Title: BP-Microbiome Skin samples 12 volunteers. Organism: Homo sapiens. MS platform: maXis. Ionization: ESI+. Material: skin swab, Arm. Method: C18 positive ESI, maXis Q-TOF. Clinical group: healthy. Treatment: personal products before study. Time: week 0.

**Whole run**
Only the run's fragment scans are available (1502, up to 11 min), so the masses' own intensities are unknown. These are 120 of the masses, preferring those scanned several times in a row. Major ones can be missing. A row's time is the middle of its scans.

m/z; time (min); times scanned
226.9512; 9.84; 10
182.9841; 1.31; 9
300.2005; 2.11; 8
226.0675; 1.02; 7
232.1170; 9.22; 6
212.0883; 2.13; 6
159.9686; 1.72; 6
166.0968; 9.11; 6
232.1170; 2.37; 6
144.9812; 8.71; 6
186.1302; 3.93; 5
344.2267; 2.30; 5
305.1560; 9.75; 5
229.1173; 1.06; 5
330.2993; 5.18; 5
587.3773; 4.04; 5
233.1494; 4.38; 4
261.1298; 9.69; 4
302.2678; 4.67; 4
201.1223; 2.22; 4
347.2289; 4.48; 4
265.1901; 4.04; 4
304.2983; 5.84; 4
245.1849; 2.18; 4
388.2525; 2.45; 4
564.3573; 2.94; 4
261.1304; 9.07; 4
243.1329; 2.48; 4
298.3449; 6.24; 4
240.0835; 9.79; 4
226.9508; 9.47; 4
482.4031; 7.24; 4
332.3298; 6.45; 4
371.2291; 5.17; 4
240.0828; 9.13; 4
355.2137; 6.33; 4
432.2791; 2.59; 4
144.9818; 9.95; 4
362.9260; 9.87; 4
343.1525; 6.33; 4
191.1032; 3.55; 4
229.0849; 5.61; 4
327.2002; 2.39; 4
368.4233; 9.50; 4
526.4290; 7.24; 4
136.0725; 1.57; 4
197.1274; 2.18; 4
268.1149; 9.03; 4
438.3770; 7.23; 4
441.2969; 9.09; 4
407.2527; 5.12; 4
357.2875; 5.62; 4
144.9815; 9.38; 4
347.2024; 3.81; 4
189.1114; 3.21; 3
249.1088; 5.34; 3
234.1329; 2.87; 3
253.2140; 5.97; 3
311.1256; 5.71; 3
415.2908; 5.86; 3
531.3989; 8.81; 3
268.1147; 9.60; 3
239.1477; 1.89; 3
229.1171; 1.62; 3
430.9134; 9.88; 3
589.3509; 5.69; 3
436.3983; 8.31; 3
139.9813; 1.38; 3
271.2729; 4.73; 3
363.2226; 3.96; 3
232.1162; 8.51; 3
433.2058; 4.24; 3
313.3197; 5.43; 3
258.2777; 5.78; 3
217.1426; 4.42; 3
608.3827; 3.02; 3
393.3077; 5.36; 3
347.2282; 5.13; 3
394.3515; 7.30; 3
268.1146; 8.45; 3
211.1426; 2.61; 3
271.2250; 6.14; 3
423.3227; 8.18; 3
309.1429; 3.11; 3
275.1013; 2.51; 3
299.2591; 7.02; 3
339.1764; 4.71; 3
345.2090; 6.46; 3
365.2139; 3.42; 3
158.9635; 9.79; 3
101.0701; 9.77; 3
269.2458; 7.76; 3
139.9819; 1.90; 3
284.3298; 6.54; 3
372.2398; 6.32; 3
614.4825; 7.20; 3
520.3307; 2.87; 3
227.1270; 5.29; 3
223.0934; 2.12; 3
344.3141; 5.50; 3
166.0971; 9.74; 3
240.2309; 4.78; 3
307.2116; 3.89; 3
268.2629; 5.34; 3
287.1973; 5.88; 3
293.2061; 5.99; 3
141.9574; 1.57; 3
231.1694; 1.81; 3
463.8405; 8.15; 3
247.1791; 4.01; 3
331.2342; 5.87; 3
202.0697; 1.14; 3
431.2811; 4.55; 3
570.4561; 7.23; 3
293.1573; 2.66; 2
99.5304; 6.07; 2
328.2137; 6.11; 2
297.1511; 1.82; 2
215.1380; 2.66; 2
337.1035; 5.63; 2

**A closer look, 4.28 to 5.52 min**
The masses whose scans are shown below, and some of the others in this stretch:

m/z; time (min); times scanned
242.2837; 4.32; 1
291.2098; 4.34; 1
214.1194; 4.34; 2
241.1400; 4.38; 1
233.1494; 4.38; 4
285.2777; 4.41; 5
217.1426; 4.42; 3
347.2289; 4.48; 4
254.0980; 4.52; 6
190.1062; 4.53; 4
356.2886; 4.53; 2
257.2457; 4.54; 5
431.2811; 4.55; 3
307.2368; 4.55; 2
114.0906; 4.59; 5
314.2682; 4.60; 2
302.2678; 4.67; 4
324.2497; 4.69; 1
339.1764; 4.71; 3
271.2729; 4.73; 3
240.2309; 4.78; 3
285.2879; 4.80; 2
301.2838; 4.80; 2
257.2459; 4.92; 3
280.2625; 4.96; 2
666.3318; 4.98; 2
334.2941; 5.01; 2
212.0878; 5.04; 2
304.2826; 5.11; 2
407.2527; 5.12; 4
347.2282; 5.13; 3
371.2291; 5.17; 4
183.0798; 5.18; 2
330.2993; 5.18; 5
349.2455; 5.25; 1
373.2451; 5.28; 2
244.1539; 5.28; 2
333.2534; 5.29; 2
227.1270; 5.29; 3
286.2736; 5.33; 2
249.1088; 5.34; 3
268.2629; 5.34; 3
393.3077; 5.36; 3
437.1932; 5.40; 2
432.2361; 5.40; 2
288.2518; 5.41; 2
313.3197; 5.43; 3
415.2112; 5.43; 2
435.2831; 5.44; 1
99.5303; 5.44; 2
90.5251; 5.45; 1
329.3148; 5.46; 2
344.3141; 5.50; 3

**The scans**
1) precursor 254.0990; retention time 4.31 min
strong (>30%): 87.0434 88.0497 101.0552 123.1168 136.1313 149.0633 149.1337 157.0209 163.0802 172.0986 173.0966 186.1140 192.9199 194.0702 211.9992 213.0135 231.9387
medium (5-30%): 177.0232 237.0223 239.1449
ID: Low-mass fragments fit 87.0434 C4H7O2+.

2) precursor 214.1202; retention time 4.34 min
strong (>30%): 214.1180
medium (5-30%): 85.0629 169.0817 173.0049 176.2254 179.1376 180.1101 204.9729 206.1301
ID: Composition C12H17NNaO+; not identified further. Another ion of the same compound would help confirm this.

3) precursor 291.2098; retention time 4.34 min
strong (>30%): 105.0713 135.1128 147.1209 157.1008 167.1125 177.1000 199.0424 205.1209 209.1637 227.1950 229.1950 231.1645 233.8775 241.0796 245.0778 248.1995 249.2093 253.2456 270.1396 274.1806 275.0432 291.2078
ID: Precursor loses CH2O2 + H2O to 227.1950.

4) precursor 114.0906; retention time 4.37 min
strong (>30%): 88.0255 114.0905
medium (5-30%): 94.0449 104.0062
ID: Tentative composition C6H12NO+.

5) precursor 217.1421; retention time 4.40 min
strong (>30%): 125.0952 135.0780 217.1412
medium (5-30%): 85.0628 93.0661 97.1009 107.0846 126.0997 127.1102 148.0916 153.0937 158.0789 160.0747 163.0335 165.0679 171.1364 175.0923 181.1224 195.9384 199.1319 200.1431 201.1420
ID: Tentative composition C11H21O4+.

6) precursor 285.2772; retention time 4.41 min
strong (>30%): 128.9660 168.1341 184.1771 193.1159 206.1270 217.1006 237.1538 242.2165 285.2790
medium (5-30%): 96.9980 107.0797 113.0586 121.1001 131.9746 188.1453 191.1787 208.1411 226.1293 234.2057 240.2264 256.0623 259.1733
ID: Tentative composition C18H37O2+. A better scan would help confirm this. Much of the strong signal is not assigned to this ion.

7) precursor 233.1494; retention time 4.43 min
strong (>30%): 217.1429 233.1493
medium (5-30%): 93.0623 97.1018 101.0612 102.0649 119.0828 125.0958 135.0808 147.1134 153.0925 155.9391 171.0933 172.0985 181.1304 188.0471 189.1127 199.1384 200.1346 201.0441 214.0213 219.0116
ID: Low-mass fragments fit 97.1018 C7H13+.

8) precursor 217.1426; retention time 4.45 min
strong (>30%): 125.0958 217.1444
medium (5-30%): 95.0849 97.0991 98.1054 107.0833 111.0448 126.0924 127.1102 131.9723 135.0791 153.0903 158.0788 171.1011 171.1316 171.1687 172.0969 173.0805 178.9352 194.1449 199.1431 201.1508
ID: Composition C11H21O4+; not identified further. A better scan would help confirm this.

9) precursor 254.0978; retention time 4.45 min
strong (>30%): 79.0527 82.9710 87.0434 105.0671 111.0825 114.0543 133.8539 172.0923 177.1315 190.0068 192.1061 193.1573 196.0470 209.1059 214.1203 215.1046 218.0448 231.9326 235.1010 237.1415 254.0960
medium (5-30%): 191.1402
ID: Low-mass fragments fit 87.0434 C4H7O2+.

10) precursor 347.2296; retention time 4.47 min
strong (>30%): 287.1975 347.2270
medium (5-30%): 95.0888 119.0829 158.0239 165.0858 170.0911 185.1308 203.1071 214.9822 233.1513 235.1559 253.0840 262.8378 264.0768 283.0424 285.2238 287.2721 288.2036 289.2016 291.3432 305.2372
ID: Tentative formulas, best first: C15H31N4O5+, score 0.11.

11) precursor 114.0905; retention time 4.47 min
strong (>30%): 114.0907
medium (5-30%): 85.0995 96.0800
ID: Composition C6H12NO+; not identified further. A better scan would help confirm this.

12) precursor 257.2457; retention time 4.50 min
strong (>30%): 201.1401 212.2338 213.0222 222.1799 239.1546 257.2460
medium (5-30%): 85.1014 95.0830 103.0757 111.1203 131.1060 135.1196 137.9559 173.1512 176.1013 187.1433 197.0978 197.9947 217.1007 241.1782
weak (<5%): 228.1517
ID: Tentative composition C16H33O2+. A better scan would help confirm this. Much of the strong signal is not assigned to this ion.

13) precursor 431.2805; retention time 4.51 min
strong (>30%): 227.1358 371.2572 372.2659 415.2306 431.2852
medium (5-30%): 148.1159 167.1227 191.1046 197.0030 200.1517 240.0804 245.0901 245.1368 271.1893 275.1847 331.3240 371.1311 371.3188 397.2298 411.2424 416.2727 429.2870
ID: Precursor loses C2H4O2 to 371.2572.

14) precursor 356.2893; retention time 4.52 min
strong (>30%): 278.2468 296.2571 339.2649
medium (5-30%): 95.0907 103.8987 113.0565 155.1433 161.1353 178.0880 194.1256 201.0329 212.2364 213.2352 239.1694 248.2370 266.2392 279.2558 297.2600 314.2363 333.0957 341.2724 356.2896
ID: Tentative formulas, best first: C19H38N3O3+, score 0.59. The first would be C19H37N3O3 as [M+H]+. If C19H38N3O3+: assigned product ions: 339.2649 C19H35N2O3+, 296.2571 C18H34NO2+, 278.2468 C18H32NO+, 248.2370 C17H30N+, 212.2364 C14H30N+, 155.1433 C10H19O+.

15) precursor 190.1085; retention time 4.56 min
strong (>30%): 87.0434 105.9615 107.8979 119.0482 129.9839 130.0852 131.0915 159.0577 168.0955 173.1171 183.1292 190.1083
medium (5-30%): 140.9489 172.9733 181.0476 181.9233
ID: Tentative composition C8H16NO4+. A better scan would help confirm this. Much of the strong signal is not assigned to this ion.

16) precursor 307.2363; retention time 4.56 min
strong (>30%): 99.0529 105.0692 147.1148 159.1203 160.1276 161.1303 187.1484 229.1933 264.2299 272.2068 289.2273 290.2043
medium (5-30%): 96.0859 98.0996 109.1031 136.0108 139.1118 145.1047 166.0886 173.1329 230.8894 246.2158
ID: Precursor loses H2O to 289.2273, HNCO to 264.2299. Low-mass fragments fit 173.1329 C13H17+.

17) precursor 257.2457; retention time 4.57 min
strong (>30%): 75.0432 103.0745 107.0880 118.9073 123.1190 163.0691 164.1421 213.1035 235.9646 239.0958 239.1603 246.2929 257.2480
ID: Tentative composition C16H33O2+. A better scan would help confirm this. Much of the strong signal is not assigned to this ion.

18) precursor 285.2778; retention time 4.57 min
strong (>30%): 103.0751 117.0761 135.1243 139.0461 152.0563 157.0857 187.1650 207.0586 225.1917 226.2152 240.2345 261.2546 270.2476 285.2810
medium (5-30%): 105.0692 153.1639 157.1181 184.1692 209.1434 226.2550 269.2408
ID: Tentative composition C18H37O2+. A better scan would help confirm this. Much of the strong signal is not assigned to this ion.

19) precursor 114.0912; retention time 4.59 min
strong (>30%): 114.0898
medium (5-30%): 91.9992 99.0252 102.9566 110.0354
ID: Composition C6H12NO+; not identified further.

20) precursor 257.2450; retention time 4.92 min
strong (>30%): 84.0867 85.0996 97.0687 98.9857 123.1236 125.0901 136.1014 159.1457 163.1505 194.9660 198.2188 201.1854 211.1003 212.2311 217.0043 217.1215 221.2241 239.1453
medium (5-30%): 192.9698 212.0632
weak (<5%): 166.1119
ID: Tentative composition C16H33O2+. A better scan would help confirm this. Much of the strong signal is not assigned to this ion.

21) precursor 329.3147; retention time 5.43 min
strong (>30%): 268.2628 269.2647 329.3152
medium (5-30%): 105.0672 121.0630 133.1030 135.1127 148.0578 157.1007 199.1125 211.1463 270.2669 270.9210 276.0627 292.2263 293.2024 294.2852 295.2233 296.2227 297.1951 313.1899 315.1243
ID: Tentative composition C19H41N2O2+. A better scan would help confirm this.

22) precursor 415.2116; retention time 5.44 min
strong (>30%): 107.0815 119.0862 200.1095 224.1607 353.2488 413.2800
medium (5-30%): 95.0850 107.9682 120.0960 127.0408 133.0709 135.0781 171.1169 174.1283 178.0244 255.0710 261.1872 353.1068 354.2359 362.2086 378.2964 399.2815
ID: Tentative composition C24H31O6+. A better scan would help confirm this. Much of the strong signal is not assigned to this ion.

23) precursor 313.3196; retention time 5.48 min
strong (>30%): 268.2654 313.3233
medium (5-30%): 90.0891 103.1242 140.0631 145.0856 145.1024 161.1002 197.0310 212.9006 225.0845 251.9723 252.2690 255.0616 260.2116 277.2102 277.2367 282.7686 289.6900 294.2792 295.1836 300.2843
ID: Tentative composition C19H41N2O+. A better scan would help confirm this.

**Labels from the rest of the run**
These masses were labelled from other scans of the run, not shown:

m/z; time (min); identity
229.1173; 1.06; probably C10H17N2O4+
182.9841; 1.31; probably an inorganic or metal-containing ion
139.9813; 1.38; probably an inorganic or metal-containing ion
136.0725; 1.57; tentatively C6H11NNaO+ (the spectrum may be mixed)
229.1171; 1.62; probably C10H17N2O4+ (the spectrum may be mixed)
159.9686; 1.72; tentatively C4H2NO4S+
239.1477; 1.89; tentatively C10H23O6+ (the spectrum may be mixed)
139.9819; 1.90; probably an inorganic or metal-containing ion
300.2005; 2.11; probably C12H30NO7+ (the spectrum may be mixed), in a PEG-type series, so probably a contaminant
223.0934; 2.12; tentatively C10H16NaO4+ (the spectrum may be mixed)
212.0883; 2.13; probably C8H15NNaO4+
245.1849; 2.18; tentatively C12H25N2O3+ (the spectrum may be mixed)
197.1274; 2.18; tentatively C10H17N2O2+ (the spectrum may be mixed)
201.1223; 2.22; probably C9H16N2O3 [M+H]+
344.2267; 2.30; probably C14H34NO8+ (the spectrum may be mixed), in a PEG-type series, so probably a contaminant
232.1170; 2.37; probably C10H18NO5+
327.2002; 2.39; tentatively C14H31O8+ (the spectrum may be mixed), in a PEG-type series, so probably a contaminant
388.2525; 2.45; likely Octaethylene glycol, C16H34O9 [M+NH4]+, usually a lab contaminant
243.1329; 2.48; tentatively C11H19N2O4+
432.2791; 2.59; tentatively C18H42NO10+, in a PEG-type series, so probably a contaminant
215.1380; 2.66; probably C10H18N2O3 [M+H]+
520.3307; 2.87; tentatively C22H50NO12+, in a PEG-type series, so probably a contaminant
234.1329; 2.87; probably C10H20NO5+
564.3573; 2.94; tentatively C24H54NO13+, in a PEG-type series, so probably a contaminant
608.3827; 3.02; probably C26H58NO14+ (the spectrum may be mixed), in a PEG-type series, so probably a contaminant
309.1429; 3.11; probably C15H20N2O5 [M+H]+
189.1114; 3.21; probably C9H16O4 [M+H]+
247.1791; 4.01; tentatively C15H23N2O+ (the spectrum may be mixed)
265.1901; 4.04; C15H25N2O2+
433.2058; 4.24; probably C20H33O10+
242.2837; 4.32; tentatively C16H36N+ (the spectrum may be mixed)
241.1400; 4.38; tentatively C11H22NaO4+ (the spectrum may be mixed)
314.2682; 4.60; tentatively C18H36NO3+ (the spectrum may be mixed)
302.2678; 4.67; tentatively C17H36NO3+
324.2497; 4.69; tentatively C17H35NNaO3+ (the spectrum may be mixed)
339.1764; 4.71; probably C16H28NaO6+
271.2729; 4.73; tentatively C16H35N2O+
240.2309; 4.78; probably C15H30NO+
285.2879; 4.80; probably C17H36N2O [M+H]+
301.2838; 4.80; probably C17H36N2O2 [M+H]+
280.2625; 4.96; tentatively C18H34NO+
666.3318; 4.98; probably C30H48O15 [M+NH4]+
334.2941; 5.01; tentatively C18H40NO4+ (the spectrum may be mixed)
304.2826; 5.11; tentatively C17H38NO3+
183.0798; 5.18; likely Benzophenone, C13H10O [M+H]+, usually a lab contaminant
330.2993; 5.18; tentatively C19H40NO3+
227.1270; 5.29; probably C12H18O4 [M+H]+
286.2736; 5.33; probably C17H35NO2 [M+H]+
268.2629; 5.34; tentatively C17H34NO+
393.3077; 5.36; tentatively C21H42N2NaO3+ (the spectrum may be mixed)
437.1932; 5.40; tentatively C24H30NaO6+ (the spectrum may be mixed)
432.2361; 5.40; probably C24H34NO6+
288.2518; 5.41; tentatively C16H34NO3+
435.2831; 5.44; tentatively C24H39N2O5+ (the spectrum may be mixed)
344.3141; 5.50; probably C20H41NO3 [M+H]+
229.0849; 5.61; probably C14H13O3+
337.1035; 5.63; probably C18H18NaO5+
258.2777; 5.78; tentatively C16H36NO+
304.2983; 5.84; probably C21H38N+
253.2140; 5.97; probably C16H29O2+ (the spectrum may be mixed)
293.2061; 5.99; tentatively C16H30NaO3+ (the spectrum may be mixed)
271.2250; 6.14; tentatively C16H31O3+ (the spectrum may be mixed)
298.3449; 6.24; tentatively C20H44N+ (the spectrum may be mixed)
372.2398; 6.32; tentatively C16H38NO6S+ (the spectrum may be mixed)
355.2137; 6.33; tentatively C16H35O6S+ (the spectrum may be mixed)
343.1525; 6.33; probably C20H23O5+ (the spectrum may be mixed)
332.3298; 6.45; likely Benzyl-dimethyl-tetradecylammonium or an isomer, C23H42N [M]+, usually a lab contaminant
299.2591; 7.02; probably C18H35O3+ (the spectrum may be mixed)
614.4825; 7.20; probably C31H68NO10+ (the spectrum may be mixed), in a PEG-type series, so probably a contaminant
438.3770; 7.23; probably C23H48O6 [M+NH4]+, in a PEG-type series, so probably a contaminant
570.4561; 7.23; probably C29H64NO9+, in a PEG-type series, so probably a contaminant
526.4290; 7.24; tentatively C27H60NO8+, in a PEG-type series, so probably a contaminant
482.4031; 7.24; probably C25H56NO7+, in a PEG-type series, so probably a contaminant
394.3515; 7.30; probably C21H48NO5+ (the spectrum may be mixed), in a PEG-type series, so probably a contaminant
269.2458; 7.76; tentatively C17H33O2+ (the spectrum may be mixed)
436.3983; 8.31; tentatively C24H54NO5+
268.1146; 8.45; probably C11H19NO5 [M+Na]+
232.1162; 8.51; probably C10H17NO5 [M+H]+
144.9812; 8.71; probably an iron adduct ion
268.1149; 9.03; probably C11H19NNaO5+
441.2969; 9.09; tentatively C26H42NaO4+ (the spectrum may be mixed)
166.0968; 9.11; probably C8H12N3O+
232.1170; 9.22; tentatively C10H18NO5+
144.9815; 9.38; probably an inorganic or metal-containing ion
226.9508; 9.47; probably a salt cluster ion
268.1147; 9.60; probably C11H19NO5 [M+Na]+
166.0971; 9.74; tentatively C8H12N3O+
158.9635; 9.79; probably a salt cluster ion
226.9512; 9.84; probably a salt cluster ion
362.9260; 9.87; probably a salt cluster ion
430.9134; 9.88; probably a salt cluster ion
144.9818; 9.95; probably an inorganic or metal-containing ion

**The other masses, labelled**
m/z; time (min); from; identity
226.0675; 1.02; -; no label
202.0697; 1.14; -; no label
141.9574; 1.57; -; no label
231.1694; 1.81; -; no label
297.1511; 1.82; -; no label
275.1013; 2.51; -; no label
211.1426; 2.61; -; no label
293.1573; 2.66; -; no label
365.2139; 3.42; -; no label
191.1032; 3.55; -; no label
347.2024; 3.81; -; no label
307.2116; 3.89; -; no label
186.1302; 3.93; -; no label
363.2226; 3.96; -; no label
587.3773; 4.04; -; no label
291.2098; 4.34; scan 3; no label
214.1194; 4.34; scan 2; probably C12H17NNaO+
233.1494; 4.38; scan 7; no label
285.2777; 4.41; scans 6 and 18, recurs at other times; tentatively C18H37O2+ (the spectrum may be mixed) (perhaps background, or a peak's tail)
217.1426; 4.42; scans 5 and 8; tentatively C11H21O4+
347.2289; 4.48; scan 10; no label
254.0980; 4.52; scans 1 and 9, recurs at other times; no label (perhaps background, or a peak's tail)
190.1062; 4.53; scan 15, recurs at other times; tentatively C8H16NO4+ (the spectrum may be mixed) (perhaps background, or a peak's tail)
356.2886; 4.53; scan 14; no label
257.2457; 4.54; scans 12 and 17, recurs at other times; tentatively C16H33O2+ (the spectrum may be mixed) (perhaps background, or a peak's tail)
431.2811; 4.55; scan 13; no label
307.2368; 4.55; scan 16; no label
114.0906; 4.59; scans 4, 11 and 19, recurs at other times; tentatively C6H12NO+ (perhaps background, or a peak's tail)
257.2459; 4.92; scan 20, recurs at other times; tentatively C16H33O2+ (the spectrum may be mixed) (perhaps background, or a peak's tail)
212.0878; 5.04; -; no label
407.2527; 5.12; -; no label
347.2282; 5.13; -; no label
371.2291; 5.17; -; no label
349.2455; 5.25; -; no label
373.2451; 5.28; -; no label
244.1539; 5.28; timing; probably [M+NH4]+ of the molecule that gives 227.1270 (C12H18O4)
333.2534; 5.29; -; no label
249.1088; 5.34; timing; probably [M+Na]+ of the molecule that gives 227.1270 (C12H18O4)
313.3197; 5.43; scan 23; tentatively C19H41N2O+
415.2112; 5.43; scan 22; tentatively C24H31O6+ (the spectrum may be mixed)
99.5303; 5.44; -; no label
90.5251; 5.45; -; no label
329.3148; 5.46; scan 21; tentatively C19H41N2O2+
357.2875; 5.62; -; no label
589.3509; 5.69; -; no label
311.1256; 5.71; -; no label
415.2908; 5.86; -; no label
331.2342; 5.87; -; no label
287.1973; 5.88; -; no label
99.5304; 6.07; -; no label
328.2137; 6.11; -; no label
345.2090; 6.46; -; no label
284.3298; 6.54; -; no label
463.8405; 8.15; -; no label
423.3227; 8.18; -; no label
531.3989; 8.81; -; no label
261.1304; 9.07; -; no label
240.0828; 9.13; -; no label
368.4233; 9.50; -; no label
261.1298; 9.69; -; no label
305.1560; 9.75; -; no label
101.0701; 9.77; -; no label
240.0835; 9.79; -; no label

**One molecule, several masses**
- At 5.29 min, 3 masses probably come from one molecule, C12H18O4: 227.1270 [M+H]+, 249.1088 [M+Na]+ and 244.1539 [M+NH4]+.